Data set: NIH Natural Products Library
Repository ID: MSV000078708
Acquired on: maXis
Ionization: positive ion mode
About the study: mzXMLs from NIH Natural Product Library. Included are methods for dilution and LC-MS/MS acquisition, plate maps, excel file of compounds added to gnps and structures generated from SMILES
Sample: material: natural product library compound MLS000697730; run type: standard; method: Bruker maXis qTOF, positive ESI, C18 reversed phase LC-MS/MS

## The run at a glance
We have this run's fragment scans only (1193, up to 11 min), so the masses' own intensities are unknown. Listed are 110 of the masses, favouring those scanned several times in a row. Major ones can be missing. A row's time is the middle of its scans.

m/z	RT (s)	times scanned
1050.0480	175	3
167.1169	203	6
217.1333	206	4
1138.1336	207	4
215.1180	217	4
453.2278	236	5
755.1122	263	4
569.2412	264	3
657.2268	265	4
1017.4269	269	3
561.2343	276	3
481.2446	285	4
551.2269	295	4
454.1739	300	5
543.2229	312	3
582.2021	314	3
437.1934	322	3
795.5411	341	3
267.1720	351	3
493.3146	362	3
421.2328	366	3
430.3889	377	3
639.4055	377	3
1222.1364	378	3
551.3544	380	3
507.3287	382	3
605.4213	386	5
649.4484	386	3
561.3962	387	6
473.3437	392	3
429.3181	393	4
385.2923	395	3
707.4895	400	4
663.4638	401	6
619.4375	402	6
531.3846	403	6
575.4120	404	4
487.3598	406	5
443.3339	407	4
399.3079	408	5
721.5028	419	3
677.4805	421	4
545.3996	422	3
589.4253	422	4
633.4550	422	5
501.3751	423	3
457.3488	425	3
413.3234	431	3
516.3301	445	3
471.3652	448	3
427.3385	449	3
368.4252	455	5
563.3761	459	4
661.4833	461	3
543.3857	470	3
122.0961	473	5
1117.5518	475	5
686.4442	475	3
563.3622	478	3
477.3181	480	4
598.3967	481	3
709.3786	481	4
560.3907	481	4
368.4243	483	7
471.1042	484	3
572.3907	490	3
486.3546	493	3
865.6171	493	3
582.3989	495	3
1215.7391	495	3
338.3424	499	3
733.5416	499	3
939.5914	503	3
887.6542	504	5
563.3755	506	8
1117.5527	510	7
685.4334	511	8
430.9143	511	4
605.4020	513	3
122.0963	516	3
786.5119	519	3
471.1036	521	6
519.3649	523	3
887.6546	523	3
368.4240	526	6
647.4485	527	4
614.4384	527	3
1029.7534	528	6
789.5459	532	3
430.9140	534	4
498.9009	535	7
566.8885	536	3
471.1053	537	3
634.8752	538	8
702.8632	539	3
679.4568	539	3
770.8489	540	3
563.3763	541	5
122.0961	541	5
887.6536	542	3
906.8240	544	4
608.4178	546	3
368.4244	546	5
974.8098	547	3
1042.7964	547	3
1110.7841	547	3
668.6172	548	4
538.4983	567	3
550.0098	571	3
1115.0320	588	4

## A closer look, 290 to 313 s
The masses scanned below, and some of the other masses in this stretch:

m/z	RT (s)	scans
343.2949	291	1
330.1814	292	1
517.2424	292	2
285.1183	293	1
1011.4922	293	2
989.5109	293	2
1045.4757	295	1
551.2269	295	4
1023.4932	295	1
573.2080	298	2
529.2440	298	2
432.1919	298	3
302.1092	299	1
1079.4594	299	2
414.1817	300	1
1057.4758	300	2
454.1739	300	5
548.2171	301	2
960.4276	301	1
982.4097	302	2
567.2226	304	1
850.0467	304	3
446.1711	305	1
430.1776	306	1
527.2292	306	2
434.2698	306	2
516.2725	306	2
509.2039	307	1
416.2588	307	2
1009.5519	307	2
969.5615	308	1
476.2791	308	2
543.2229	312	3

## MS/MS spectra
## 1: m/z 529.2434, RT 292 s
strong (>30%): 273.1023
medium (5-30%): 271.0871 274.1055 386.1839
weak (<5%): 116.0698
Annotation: [M+H]+ of C30H32N4O5; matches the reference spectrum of CC(C)CC(NC(=O)C1Cc2c([nH]c3ccccc23)C2c3ccccc3C(=O)N12)C(=O)N1CCCC1C(=O)O. Alternative with the same formula: CCC(C)C(NC(=O)C1Cc2c([nH]c3ccccc23)C2c3ccccc3C(=O)N12)C(=O)N1CCCC1C(=O)O. Compound class: Organic acids and derivatives > Carboxylic acids and derivatives.
Fragment ions: 273.1023 = C18H13N2O+; 271.0871 = C18H11N2O+; 116.0698 = C5H10NO2+

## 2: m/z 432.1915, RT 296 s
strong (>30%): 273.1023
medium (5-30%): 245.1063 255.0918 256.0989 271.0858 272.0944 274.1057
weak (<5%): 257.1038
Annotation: Ion C25H26N3O4+, likely [M+H]+ of C25H25N3O4; structure open. Estimated probability 0.93. Class: Carboxylic acids and derivatives.
Fragment ions: 273.1023 = C18H13N2O+ (loss of C7H13NO3); 272.0944 = C15H14NO4+ (loss of C10H12N2); 271.0858 = C18H11N2O+ (loss of C7H15NO3); 256.0989 = C15H14NO3+ (loss of C10H12N2O); 255.0918 = C18H11N2+ (loss of C7H15NO4); 245.1063 = C17H13N2+ (loss of C8H13NO4)

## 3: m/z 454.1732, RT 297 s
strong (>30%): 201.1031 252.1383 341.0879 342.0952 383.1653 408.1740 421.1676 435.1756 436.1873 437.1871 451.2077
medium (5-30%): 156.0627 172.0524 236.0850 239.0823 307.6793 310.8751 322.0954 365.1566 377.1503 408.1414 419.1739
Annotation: Appears at about the same time as scan 2, and together they fit one molecule, C25H25N3O4, as [M+H]+ there and [M+Na]+ here. That would make the ion C25H25N3NaO4+.
Fragment ions: 408.1740 = C24H23N3NaO2+ (loss of CH2O2); 383.1653 = C24H24NaO3+ (loss of CHN3O); 365.1566 = C24H22NaO2+ (loss of CH3N3O2); 341.0879 = C19H14N2NaO3+ (loss of C6H11NO); 322.0954 = C19H13N3NaO+ (loss of C6H12O3); 236.0850 = C14H10N3O+; 201.1031 = C12H13N2O+; 156.0627 = C5H11NNaO3+

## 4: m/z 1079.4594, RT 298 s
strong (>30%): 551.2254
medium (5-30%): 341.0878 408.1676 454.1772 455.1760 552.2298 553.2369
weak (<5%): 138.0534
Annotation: Comes out with scan 1, and together they fit one molecule, C30H32N4O5, as [M+H]+ there and [2M+Na]+ here. The ion is then C60H64N8NaO10+.

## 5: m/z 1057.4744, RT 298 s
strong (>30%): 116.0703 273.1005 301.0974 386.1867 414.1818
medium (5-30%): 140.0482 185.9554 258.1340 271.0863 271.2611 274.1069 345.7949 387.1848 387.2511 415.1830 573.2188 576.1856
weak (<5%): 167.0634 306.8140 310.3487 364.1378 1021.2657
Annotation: Comes out with scan 1, and the two masses fit one molecule, C30H32N4O5, as [M+H]+ there and [2M+H]+ here. Going by this scan only: Tentatively CCC(C)C(NC(=O)C1Cc2c([nH]c3ccccc23)C2c3ccccc3C(=O)N12)C(=O)N1CCCC1C(=O)O or a related isomer (C30H32N4O5, [2M+H]+). This ion alone may not settle the call. Estimated probability 0.61.
Fragment ions: 310.3487 = C21H44N+; 140.0482 = C10H6N+; 116.0703 = C5H10NO2+

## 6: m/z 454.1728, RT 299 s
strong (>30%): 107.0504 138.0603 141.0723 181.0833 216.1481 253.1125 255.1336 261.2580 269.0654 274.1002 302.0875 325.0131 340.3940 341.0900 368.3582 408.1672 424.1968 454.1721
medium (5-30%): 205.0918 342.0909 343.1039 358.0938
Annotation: Appears at about the same time as scan 2, and together they fit one molecule, C25H25N3O4, as [M+H]+ there and [M+Na]+ here. The ion is then C25H25N3NaO4+.

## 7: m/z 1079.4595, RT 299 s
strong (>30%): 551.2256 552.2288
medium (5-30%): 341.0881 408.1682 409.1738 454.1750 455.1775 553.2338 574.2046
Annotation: Appears at about the same time as scan 1, and together they fit one molecule, C30H32N4O5, as [M+H]+ there and [2M+Na]+ here. So this ion is probably C60H64N8NaO10+.

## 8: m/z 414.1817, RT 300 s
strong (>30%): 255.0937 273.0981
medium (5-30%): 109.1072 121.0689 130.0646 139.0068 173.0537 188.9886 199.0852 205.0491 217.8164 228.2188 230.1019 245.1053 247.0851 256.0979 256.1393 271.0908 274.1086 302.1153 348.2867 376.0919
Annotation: The ion is C25H24N3O3+. This ion alone may not settle the call. Some main peaks are unassigned, so the spectrum may be mixed.

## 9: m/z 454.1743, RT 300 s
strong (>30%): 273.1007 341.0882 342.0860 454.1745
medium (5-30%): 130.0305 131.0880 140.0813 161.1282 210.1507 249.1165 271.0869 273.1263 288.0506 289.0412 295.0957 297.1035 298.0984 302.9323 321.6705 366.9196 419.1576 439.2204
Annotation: Comes out with scan 2, and the two masses fit one molecule, C25H25N3O4, as [M+H]+ there and [M+Na]+ here. That would make the ion C25H25N3NaO4+.
Fragment ions: 454.1745 = C25H25N3NaO4+ (precursor); 341.0882 = C19H14N2NaO3+ (loss of C6H11NO); 161.1282 = C7H17N2O2+

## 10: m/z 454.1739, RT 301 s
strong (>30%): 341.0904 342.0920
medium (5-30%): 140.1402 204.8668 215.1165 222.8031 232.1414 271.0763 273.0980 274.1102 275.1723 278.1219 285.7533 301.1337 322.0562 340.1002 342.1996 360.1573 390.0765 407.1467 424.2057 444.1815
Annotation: Appears at about the same time as scan 2, and the two masses fit one molecule, C25H25N3O4, as [M+H]+ there and [M+Na]+ here. That would make the ion C25H25N3NaO4+.
Fragment ions: 342.1996 = C23H24N3+ (loss of C2HNaO4); 340.1002 = C22H14NO3+; 274.1102 = C15H16NO4+ (loss of C10H9N2Na)

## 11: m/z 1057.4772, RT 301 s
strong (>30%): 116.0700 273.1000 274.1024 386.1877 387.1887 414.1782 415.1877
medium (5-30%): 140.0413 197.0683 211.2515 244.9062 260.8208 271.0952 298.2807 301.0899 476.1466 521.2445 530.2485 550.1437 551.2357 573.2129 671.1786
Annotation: Elutes with scan 1, and together they fit one molecule, C30H32N4O5, as [M+H]+ there and [2M+H]+ here. [2M+H]+ of C30H32N4O5; probably CC(C)CC(NC(=O)C1Cc2c([nH]c3ccccc23)C2c3ccccc3C(=O)N12)C(=O)N1CCCC1C(=O)O or a near isomer. Estimated probability 0.75. Class: Carboxylic acids and derivatives. This ion alone may not settle the call.

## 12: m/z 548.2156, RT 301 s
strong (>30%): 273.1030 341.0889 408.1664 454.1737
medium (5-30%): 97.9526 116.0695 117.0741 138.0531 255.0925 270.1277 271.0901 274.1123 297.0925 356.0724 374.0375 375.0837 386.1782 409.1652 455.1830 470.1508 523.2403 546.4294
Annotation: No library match. Formula candidates: C27H34NO11+ 0.09. Small ions: 116.0695 C5H10NO2+.

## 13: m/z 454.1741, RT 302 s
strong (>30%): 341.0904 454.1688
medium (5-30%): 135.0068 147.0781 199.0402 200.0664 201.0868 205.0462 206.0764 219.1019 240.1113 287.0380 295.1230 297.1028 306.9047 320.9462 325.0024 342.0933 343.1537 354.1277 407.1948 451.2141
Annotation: Elutes with scan 2, and together they fit one molecule, C25H25N3O4, as [M+H]+ there and [M+Na]+ here. The ion is then C25H25N3NaO4+.
Fragment ions: 354.1277 = C22H16N3O2+; 199.0402 = C12H7O3+

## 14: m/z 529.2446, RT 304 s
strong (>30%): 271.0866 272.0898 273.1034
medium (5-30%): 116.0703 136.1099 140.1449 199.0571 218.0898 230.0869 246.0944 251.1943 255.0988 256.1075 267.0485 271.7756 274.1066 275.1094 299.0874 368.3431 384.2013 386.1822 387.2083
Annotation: Tentatively CC(C)CC(NC(=O)C1Cc2c([nH]c3ccccc23)C2c3ccccc3C(=O)N12)C(=O)N1CCCC1C(=O)O or a related isomer (C30H32N4O5, [M+H]+). Estimated probability 0.50. Class: Carboxylic acids and derivatives.
Fragment ions: 384.2013 = C26H26NO2+ (loss of C4H7N3O3); 273.1034 = C18H13N2O+; 256.1075 = C14H14N3O2+; 255.0988 = C11H15N2O5+; 246.0944 = C17H12NO+; 140.1449 = C9H18N+; 136.1099 = C4H14N3O2+; 116.0703 = C5H10NO2+

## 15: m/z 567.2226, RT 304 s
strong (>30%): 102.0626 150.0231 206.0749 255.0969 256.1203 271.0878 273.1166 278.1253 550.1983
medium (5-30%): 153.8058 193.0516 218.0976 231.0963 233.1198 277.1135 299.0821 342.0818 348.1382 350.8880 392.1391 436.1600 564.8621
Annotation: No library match. Formula candidates: C32H31N4O6+ 0.20. Precursor loses NH3 to 550.1983.

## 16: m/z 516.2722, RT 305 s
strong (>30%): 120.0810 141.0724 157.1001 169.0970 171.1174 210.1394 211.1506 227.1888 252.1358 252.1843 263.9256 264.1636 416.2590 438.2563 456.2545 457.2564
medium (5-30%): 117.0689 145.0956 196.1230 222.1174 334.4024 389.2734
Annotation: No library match. No formula scored well. Precursor loses C2H4O2 to 456.2545. Small ions: 145.0956 C6H13N2O2+.

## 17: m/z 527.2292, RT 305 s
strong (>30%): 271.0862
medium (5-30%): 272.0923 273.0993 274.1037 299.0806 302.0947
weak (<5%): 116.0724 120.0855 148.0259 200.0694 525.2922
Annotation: Best ion formula, uncertain: C30H31N4O5+. Estimated probability 0.60.
Fragment ions: 273.0993 = C13H13N4O3+; 148.0259 = C4H6NO5+; 116.0724 = C5H10NO2+

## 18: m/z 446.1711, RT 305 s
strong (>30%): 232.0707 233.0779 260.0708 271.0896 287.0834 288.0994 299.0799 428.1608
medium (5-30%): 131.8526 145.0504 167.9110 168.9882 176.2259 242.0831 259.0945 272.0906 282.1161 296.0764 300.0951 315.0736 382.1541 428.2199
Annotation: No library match. Formula candidates: C25H24N3O5+ 0.40. Precursor loses H2O to 428.1608, CH2O2 + H2O to 382.1541.

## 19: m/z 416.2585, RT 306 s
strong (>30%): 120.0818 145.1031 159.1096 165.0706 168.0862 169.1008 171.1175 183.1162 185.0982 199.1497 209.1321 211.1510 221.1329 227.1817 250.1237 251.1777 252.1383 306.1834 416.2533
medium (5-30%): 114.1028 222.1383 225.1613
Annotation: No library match. Formula candidates: C25H38NO2S+ 0.14.

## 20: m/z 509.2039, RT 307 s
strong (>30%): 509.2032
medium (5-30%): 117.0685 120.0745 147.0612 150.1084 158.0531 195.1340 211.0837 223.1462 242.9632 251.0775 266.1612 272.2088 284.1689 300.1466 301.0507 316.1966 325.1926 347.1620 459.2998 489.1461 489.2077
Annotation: [M+Na]+ of C29H30N2O5; probably Cc1c(CC(=O)N2CC3CC(C2)c2cccc(=O)n2C3)c(=O)oc2cc3occ(C(C)(C)C)c3cc12 or a near isomer. Estimated probability 0.85. Class: Coumarins and derivatives. This ion alone may not settle the call.
Fragment ions: 509.2032 = C29H30N2NaO5+ (precursor); 211.0837 = C11H12N2NaO+

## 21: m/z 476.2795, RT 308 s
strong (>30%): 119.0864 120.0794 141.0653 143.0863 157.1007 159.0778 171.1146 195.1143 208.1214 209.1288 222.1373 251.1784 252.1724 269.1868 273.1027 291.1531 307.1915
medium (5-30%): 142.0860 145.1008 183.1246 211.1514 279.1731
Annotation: Best ion formula, uncertain: C30H38NO4+. Some main peaks are unassigned, so the spectrum may be mixed.

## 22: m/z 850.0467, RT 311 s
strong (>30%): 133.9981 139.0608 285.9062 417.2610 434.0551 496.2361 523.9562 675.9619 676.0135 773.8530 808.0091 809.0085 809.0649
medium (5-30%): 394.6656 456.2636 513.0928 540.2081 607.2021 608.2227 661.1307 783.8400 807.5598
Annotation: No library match. No formula scored well. Precursor loses C3H6 to 808.0091.

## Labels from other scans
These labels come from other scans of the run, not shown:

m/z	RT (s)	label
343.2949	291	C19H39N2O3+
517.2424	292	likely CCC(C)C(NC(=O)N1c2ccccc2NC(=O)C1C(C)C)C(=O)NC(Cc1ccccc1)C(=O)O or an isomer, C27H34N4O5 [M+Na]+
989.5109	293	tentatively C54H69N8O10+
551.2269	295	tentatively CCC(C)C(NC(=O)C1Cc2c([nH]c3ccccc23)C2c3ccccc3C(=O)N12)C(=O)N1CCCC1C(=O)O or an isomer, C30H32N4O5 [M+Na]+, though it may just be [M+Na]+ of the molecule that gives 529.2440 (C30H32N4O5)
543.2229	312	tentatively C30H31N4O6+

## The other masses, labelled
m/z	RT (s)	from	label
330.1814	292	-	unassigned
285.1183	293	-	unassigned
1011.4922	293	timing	probably [2M+Na]+ of the molecule that gives 517.2424 (C27H34N4O5)
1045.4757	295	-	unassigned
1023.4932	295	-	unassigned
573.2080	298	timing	probably [M+2Na-H]+ of the molecule that gives 529.2440 (C30H32N4O5)
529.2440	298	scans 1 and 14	putatively CC(C)CC(NC(=O)C1Cc2c([nH]c3ccccc23)C2c3ccccc3C(=O)N12)C(=O)N1CCCC1C(=O)O or an isomer, C30H32N4O5 [M+H]+
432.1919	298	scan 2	probably C25H25N3O4 [M+H]+
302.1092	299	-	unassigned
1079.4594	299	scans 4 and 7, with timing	probably [2M+Na]+ of the molecule that gives 529.2440 (C30H32N4O5)
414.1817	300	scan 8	probably C25H24N3O3+ (the spectrum may be mixed)
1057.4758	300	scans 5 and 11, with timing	probably [2M+H]+ of the molecule that gives 529.2440 (C30H32N4O5)
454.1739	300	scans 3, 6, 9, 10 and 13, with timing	probably [M+Na]+ of the molecule that gives 432.1919 (C25H25N3O4)
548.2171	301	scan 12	unassigned
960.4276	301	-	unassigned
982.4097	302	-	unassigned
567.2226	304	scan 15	unassigned
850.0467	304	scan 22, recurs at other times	unassigned (perhaps background, or a peak's tail)
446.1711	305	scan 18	unassigned
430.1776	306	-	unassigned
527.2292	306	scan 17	tentatively C30H31N4O5+
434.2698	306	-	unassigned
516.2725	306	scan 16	unassigned
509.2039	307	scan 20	likely Cc1c(CC(=O)N2CC3CC(C2)c2cccc(=O)n2C3)c(=O)oc2cc3occ(C(C)(C)C)c3cc12 or an isomer, C29H30N2O5 [M+Na]+
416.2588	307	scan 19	unassigned
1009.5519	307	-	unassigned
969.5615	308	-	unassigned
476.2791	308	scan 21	tentatively C30H38NO4+ (the spectrum may be mixed)

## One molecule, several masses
- At 292 s, 2 masses probably come from one molecule, likely CCC(C)C(NC(=O)N1c2ccccc2NC(=O)C1C(C)C)C(=O)NC(Cc1ccccc1)C(=O)O or an isomer (C27H34N4O5): 517.2424 [M+Na]+ and 1011.4922 [2M+Na]+.
- At 298 s, 4 masses probably come from one molecule, putatively CC(C)CC(NC(=O)C1Cc2c([nH]c3ccccc23)C2c3ccccc3C(=O)N12)C(=O)N1CCCC1C(=O)O or an isomer (C30H32N4O5): 529.2440 [M+H]+, 573.2080 [M+2Na-H]+, 1057.4758 [2M+H]+ and 1079.4594 [2M+Na]+.
- At 298 s, 2 masses probably come from one molecule, C25H25N3O4: 432.1919 [M+H]+ and 454.1739 [M+Na]+.